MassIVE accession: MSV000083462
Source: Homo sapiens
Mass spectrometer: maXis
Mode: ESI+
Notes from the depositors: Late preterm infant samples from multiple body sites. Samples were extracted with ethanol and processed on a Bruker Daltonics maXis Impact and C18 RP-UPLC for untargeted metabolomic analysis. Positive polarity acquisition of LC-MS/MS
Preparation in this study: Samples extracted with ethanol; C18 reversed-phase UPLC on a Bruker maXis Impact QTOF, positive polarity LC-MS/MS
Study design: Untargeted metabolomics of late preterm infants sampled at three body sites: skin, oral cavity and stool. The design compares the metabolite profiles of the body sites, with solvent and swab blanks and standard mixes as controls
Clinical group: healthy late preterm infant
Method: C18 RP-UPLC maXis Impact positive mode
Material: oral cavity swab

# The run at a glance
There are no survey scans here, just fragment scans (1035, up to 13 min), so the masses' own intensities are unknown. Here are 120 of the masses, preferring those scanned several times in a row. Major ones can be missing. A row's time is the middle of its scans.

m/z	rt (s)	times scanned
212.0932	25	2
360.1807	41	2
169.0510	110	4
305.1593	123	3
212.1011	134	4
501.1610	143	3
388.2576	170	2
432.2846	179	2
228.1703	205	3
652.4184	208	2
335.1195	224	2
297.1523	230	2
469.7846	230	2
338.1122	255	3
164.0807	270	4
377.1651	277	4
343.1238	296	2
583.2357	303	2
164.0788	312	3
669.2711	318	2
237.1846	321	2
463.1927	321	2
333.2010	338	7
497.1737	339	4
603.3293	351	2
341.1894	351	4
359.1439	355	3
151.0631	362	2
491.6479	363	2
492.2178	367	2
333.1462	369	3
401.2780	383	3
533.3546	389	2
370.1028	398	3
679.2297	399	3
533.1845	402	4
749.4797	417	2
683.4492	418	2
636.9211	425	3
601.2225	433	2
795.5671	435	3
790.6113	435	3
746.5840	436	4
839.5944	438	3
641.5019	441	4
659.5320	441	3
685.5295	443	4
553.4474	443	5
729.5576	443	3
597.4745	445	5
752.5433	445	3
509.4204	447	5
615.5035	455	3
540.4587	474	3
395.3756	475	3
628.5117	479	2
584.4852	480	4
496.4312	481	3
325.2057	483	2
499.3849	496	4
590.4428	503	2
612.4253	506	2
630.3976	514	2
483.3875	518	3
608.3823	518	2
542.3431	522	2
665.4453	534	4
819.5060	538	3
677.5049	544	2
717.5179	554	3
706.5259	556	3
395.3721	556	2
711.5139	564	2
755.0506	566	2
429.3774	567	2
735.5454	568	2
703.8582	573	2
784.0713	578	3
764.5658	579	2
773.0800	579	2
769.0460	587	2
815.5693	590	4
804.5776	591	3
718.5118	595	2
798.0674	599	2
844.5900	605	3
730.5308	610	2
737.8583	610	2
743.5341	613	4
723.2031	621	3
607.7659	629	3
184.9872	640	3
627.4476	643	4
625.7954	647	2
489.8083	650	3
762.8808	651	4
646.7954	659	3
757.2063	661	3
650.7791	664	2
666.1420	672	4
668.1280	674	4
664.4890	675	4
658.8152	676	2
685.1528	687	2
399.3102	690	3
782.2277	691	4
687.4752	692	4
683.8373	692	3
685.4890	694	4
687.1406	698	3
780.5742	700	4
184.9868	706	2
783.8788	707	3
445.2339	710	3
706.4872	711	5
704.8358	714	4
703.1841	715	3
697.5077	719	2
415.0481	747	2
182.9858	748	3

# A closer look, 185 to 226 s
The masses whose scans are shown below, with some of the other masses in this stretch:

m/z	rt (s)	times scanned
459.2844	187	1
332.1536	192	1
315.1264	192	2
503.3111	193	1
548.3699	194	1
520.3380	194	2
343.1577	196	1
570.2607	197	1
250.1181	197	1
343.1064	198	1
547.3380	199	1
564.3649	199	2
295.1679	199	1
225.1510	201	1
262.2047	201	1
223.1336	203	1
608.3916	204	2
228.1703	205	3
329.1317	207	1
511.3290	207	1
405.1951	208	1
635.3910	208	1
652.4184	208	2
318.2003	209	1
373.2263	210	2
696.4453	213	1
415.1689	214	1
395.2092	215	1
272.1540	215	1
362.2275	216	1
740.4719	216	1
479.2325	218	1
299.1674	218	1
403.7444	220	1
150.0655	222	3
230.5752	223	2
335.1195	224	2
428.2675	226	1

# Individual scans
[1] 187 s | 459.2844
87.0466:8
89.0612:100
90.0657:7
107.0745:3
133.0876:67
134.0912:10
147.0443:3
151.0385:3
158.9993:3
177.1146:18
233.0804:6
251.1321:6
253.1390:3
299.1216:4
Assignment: [M+H]+ of C20H42O11, probably decaethylene glycol, OCCOCCOCCOCCOCCOCCOCCOCCOCCOCCO. (p = 0.86). Likely class: Organooxygen compounds.
Candidates for C20H42O11 [M+H]+, with the chance of each:
  0.86 decaethylene glycol, OCCOCCOCCOCCOCCOCCOCCOCCOCCOCCO
  0.14 not listed
Peak assignments:
  89.0612: C4H9O2+ (*CCOCCO)
  133.0876: C6H13O3+ (*CCOCCOCCO)
  233.0804: C13H13O4+

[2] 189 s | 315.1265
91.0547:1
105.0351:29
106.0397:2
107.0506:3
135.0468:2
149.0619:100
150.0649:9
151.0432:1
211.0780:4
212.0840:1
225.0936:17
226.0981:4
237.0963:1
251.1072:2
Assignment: Best ion formula, uncertain: C18H19O5+. Some main peaks are unassigned, so the spectrum may be mixed.

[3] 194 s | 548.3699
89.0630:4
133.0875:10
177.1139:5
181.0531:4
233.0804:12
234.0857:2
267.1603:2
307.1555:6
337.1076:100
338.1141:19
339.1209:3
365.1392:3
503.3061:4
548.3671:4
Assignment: Best ion formula, uncertain: C24H54NO12+. A better scan would help confirm this. Some main peaks are unassigned, so the spectrum may be mixed.

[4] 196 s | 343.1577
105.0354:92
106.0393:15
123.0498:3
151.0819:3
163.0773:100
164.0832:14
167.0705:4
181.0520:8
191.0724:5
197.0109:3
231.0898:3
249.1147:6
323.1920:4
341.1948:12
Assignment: [M+H]+ of C20H22O5; best candidate, uncertain: Di(propylene glycol) dibenzoate, CC(COCC(C)OC(=O)c1ccccc1)OC(=O)c1ccccc1. (p = 0.59).
Candidates for C20H22O5 [M+H]+, with the chance of each:
  0.59 Di(propylene glycol) dibenzoate, CC(COCC(C)OC(=O)c1ccccc1)OC(=O)c1ccccc1
  0.11 2-(2-benzoyloxypropoxy)propyl benzoate, CC(COC(=O)c1ccccc1)OCC(C)OC(=O)c1ccccc1
  0.10 3-(3-benzoyloxypropoxy)propyl benzoate, O=C(OCCCOCCCOC(=O)c1ccccc1)c1ccccc1
  0.09 2-(1-benzoyloxypropan-2-yloxy)propyl benzoate, CC(COC(=O)c1ccccc1)OC(C)COC(=O)c1ccccc1
  0.11 not listed
Peak assignments:
  105.0354: C7H5O+
  163.0773: C10H11O2+
  181.0520: C9H9O4+
  191.0724: C11H11O3+
  249.1147: C14H17O4+ (loss of C6H6O)

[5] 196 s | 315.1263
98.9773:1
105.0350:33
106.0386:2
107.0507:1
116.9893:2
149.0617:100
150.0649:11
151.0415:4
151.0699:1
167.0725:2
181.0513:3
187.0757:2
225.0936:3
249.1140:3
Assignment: [M+H]+ of C18H18O5; best candidate, uncertain: Diethylene glycol dibenzoate, O=C(OCCOCCOC(=O)c1ccccc1)c1ccccc1. (p = 0.56).
Candidates for C18H18O5 [M+H]+, with the chance of each:
  0.56 Diethylene glycol dibenzoate, O=C(OCCOCCOC(=O)c1ccccc1)c1ccccc1
  0.44 not listed
Peak assignments:
  105.0350: C7H5O+
  149.0617: C9H9O2+

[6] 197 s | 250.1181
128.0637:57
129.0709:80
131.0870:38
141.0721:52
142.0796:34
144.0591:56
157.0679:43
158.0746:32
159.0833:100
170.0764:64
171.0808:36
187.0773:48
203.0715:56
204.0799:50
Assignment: Best ion formula, uncertain: C14H17O4+. The selected precursor is its M+1 isotope peak. (p = 0.84)

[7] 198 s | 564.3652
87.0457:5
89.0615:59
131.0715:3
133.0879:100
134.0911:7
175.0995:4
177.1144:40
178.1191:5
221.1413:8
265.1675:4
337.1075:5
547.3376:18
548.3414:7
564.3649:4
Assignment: Best ion formula, uncertain: C24H54NO13+. A better scan would help confirm this. (p = 0.89).
Peak assignments:
  87.0457: C4H7O2+
  89.0615: C4H9O2+
  133.0879: C6H13O3+
  547.3376: C24H51O13+ (loss of NH3)
  564.3649: C24H54NO13+ (precursor)

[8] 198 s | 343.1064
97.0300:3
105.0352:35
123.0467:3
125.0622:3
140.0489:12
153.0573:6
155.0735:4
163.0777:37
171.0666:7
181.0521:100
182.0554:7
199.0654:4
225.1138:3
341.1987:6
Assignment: Best ion formula, uncertain: C15H19O9+. A better scan would help confirm this. Some main peaks are unassigned, so the spectrum may be mixed.

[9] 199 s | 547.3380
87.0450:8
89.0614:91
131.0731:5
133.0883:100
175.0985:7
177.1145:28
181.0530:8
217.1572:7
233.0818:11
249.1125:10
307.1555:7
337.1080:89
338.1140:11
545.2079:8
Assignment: Best ion formula, uncertain: C24H51O13+. A better scan would help confirm this. Some main peaks are unassigned, so the spectrum may be mixed.

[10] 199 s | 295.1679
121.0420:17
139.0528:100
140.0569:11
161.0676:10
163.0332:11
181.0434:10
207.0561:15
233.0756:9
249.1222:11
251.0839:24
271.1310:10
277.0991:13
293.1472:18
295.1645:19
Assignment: C15H23N2O4+; most likely C15H22N2O4 as [M+H]+. No structure assigned. A better scan would help confirm this. (p = 0.77).
Peak assignments:
  139.0528: C11H7+
  249.1222: C13H17N2O3+ (loss of C2H6O)
  295.1645: C15H23N2O4+ (precursor)

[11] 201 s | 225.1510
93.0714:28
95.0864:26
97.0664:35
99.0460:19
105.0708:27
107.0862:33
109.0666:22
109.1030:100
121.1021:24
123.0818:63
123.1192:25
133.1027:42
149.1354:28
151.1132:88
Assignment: Ion formula C13H21O3+; adduct and structure open. A better scan would help confirm this. (p = 0.96).
Peak assignments:
  93.0714: C7H9+
  95.0864: C7H11+
  97.0664: C6H9O+
  99.0460: C5H7O2+
  105.0708: C8H9+
  107.0862: C8H11+
  109.0666: C7H9O+
  109.1030: C8H13+
  121.1021: C9H13+
  123.0818: C8H11O+
  133.1027: C10H13+ (loss of C3H8O3)
  151.1132: C10H15O+ (loss of C3H6O2)

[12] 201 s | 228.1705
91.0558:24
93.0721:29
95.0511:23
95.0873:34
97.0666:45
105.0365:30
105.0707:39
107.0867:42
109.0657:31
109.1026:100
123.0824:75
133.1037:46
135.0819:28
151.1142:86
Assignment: C13H23O3+; most likely C13H22O3 as [M+H]+. No structure assigned. The selected precursor is its M+1 isotope peak. (p = 0.74)

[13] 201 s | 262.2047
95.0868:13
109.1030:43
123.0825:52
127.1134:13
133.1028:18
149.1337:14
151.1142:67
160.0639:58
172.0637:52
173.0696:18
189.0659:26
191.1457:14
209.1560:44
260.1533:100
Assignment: Best ion formula, uncertain: C13H28NO4+. A better scan would help confirm this. Some main peaks are unassigned, so the spectrum may be mixed.

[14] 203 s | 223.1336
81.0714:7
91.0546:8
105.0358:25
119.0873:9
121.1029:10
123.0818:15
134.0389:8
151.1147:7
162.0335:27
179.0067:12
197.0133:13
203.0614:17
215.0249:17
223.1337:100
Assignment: Best ion formula, uncertain: C13H19O3+. A better scan would help confirm this.

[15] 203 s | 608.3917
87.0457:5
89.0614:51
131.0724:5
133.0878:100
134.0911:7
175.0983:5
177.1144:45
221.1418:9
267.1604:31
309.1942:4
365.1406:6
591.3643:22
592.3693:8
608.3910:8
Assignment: Best ion formula, uncertain: C26H58NO14+. (p = 0.90). Likely class: Organooxygen compounds. A better scan would help confirm this.
Peak assignments:
  87.0457: C4H7O2+
  89.0614: C4H9O2+
  133.0878: C6H13O3+
  175.0983: C8H15O4+
  267.1604: C15H23O4+
  591.3643: C26H55O14+ (loss of NH3)
  608.3910: C26H58NO14+ (precursor)

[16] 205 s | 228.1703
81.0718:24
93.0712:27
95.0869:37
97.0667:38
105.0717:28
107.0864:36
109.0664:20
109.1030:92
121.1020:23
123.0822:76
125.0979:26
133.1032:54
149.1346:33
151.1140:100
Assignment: C13H23O3+; most likely C13H22O3 as [M+H]+. No structure assigned. The selected precursor is its M+1 isotope peak. (p = 0.74)

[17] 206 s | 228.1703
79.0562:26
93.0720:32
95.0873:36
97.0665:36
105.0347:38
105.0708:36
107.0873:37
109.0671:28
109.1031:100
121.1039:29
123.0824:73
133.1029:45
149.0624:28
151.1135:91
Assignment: C13H23O3+; most likely C13H22O3 as [M+H]+. No structure assigned. The selected precursor is its M+1 isotope peak. (p = 0.73)

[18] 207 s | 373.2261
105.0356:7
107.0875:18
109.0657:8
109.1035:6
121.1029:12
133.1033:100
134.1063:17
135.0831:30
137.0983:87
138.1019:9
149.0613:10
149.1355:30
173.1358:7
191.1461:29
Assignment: Ion formula C19H33O7+; adduct and structure open. A better scan would help confirm this. Some main peaks are unassigned, so the spectrum may be mixed.

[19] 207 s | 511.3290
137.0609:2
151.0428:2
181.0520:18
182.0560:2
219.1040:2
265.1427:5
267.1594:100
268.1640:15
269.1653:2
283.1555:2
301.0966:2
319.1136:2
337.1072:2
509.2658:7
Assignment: Ion formula C26H48NaO8+; adduct and structure open. A better scan would help confirm this. (p = 0.91)

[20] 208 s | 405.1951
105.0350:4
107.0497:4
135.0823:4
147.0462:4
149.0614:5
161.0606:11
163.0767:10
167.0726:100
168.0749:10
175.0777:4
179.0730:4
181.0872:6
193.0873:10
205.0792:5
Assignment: Ion formula C22H29O7+; adduct and structure open. Some main peaks are unassigned, so the spectrum may be mixed.

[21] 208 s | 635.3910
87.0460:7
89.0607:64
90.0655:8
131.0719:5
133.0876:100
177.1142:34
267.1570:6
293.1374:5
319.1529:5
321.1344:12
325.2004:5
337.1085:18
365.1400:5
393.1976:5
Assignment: [M+H]+ of C28H58O15, probably HO-PEG14-OH, OCCOCCOCCOCCOCCOCCOCCOCCOCCOCCOCCOCCOCCOCCO. (p = 0.78). Likely class: Organooxygen compounds.
Candidates for C28H58O15 [M+H]+, with the chance of each:
  0.78 HO-PEG14-OH, OCCOCCOCCOCCOCCOCCOCCOCCOCCOCCOCCOCCOCCOCCO
  0.22 not listed
Peak assignments:
  87.0460: C4H7O2+
  89.0607: C4H9O2+ (*CCOCCO)
  131.0719: C6H11O3+
  133.0876: C6H13O3+ (*CCOCCOCCO)
  177.1142: C8H17O4+ (*CCOCCOCCOCCO)
  267.1570: C15H23O4+
  293.1374: C16H21O5+
  319.1529: C18H23O5+
  321.1344: C17H21O6+
  325.2004: C18H29O5+

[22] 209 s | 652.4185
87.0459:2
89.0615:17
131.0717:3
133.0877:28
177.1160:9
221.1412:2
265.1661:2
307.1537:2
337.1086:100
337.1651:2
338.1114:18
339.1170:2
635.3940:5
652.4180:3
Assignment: Appears at about the same time as scan 21, and together they fit one molecule, C28H58O15, as [M+H]+ there and [M+NH4]+ here. That would make the ion C28H62NO15+.

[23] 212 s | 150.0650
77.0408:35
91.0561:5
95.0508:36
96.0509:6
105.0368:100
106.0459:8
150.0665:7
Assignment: C7H8N3O+; most likely C7H7N3O as [M+H]+. No structure assigned. Some main peaks are unassigned, so the spectrum may be mixed.

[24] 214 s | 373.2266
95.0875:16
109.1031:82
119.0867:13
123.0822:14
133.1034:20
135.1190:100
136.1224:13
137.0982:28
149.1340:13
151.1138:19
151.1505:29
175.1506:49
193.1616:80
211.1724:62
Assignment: Ion formula C19H33O7+; adduct and structure open. A better scan would help confirm this. Some main peaks are unassigned, so the spectrum may be mixed.

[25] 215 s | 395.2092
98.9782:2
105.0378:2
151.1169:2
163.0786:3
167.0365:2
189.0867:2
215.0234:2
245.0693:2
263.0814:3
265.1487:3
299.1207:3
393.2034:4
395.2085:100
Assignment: Best ion formula, uncertain: C19H32NaO7+. This ion alone may not settle the call.

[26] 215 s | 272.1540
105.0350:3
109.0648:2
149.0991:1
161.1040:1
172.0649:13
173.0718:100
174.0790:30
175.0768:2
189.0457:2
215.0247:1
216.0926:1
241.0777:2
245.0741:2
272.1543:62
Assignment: [M+H]+ of C14H17N5O; best candidate, uncertain: 1,N6-4-Oxo-(2E)-nonenal-adenine, CCCCCC(=O)Cc1cnc2c3[nH]cnc3ncn12. A better scan would help confirm this. (p = 0.57).
Candidates for C14H17N5O [M+H]+, with the chance of each:
  0.57 1,N6-4-Oxo-(2E)-nonenal-adenine, CCCCCC(=O)Cc1cnc2c3[nH]cnc3ncn12
  0.43 not listed
Peak assignments:
  173.0718: C10H9N2O+ (loss of C4H9N3)
  272.1543: C14H18N5O+ (precursor)

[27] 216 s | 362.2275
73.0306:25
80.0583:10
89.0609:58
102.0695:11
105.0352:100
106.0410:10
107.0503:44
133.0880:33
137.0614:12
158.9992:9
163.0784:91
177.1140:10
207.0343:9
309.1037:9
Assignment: By mass alone: 89.0609 C4H9O2+. Commonly read as 89.0609 (polyethylene glycol unit), though other structures fit.

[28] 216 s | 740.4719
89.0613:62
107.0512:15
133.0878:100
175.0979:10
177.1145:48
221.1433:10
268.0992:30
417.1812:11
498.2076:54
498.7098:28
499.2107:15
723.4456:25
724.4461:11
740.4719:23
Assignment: Best ion formula, uncertain: C32H70NO17+. A better scan would help confirm this. (p = 0.88).
Peak assignments:
  89.0613: C4H9O2+
  107.0512: C7H7O+
  133.0878: C6H13O3+
  175.0979: C8H15O4+
  268.0992: C16H14NO3+
  498.2076: C16H36NO16+
  723.4456: C32H67O17+ (loss of NH3)
  740.4719: C32H70NO17+ (precursor)

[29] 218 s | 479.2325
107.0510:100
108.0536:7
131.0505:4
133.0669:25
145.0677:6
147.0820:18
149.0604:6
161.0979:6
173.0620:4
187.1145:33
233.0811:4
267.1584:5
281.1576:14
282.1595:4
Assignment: Tentatively OCC1OC(OC(CCc2ccc(O)cc2)CC(O)CCc2ccc(O)cc2)C(O)C(O)C1O or a related isomer (C25H34O9, [M+H]+). (p = 0.59).
Peak assignments:
  107.0510: C7H7O+
  131.0505: C9H7O+
  133.0669: C9H9O+
  147.0820: C10H11O+
  149.0604: C9H9O2+
  161.0979: C11H13O+
  173.0620: C11H9O2+
  267.1584: C15H23O4+
  281.1576: C12H25O7+

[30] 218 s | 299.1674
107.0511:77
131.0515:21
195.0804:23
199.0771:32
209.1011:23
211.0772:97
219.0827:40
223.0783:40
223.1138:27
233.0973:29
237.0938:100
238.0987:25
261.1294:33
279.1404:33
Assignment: Best ion formula, uncertain: C19H23O3+. (p = 0.78).
Peak assignments:
  107.0511: C7H7O+
  195.0804: C14H11O+
  199.0771: C13H11O2+
  211.0772: C14H11O2+ (loss of C5H12O)
  219.0827: C16H11O+
  223.1138: C16H15O+ (loss of C3H8O2)
  233.0973: C17H13O+
  237.0938: C16H13O2+

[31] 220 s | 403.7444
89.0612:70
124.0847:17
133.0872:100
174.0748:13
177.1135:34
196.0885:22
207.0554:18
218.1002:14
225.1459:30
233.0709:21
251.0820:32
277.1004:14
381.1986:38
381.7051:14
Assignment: By mass alone: 89.0612 C4H9O2+. Commonly read as 89.0612 (polyethylene glycol unit), though other structures fit.

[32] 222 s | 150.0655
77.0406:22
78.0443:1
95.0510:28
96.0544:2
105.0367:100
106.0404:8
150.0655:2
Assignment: Best ion formula, uncertain: C7H8N3O+. A better scan would help confirm this. Some main peaks are unassigned, so the spectrum may be mixed.

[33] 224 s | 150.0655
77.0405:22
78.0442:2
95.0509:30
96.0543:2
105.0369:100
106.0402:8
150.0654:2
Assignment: Best ion formula, uncertain: C7H8N3O+. A better scan would help confirm this. Some main peaks are unassigned, so the spectrum may be mixed.

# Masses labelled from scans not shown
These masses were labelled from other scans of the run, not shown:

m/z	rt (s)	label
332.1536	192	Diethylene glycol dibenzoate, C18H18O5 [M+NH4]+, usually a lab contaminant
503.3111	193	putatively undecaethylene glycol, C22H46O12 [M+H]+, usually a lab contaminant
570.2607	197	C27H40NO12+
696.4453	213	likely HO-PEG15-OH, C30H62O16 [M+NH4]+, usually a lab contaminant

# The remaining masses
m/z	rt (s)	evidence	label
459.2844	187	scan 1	likely decaethylene glycol, C20H42O11 [M+H]+, usually a lab contaminant
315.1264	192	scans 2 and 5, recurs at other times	tentatively Diethylene glycol dibenzoate, C18H18O5 [M+H]+, usually a lab contaminant (perhaps background, or a peak's tail)
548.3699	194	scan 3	tentatively C24H54NO12+ (the spectrum may be mixed)
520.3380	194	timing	probably [M+NH4]+ of the molecule that gives 503.3111 (putatively undecaethylene glycol), usually a lab contaminant
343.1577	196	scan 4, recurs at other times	tentatively Di(propylene glycol) dibenzoate, C20H22O5 [M+H]+, usually a lab contaminant (perhaps background, or a peak's tail)
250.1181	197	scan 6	perhaps an isotope peak of C14H17O4+
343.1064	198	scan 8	tentatively C15H19O9+ (the spectrum may be mixed)
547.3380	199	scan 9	tentatively C24H51O13+ (the spectrum may be mixed)
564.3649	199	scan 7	tentatively C24H54NO13+, in a PEG-type series, so probably a contaminant
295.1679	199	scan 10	probably C15H22N2O4 [M+H]+
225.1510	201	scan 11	probably C13H21O3+
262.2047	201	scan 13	tentatively C13H28NO4+ (the spectrum may be mixed)
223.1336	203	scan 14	tentatively C13H19O3+
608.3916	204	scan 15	tentatively C26H58NO14+, in a PEG-type series, so probably a contaminant
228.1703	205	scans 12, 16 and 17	perhaps an isotope peak of C13H23O3+
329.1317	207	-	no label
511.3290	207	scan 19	probably C26H48NaO8+
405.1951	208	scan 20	probably C22H29O7+ (the spectrum may be mixed)
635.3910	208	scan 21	likely HO-PEG14-OH, C28H58O15 [M+H]+, usually a lab contaminant
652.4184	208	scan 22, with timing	probably [M+NH4]+ of the molecule that gives 635.3910 (likely HO-PEG14-OH), usually a lab contaminant
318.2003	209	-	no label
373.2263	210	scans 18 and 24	probably C19H33O7+ (the spectrum may be mixed)
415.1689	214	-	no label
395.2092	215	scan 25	tentatively C19H32NaO7+
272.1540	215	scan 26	tentatively 1,N6-4-Oxo-(2E)-nonenal-adenine, C14H17N5O [M+H]+
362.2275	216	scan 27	no label
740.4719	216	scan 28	tentatively C32H70NO17+, in a PEG-type series, so probably a contaminant
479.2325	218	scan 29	tentatively OCC1OC(OC(CCc2ccc(O)cc2)CC(O)CCc2ccc(O)cc2)C(O)C(O)C1O or an isomer, C25H34O9 [M+H]+
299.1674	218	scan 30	tentatively C19H23O3+
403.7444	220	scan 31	no label
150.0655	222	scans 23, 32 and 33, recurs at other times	probably C7H7N3O [M+H]+ (the spectrum may be mixed) (perhaps background, or a peak's tail)
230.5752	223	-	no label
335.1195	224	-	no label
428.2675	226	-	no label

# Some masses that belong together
- At 193 s, 2 masses probably come from one molecule, putatively undecaethylene glycol (C22H46O12), usually a lab contaminant: 503.3111 [M+H]+ and 520.3380 [M+NH4]+.
- At 208 s, 2 masses probably come from one molecule, likely HO-PEG14-OH (C28H58O15), usually a lab contaminant: 635.3910 [M+H]+ and 652.4184 [M+NH4]+.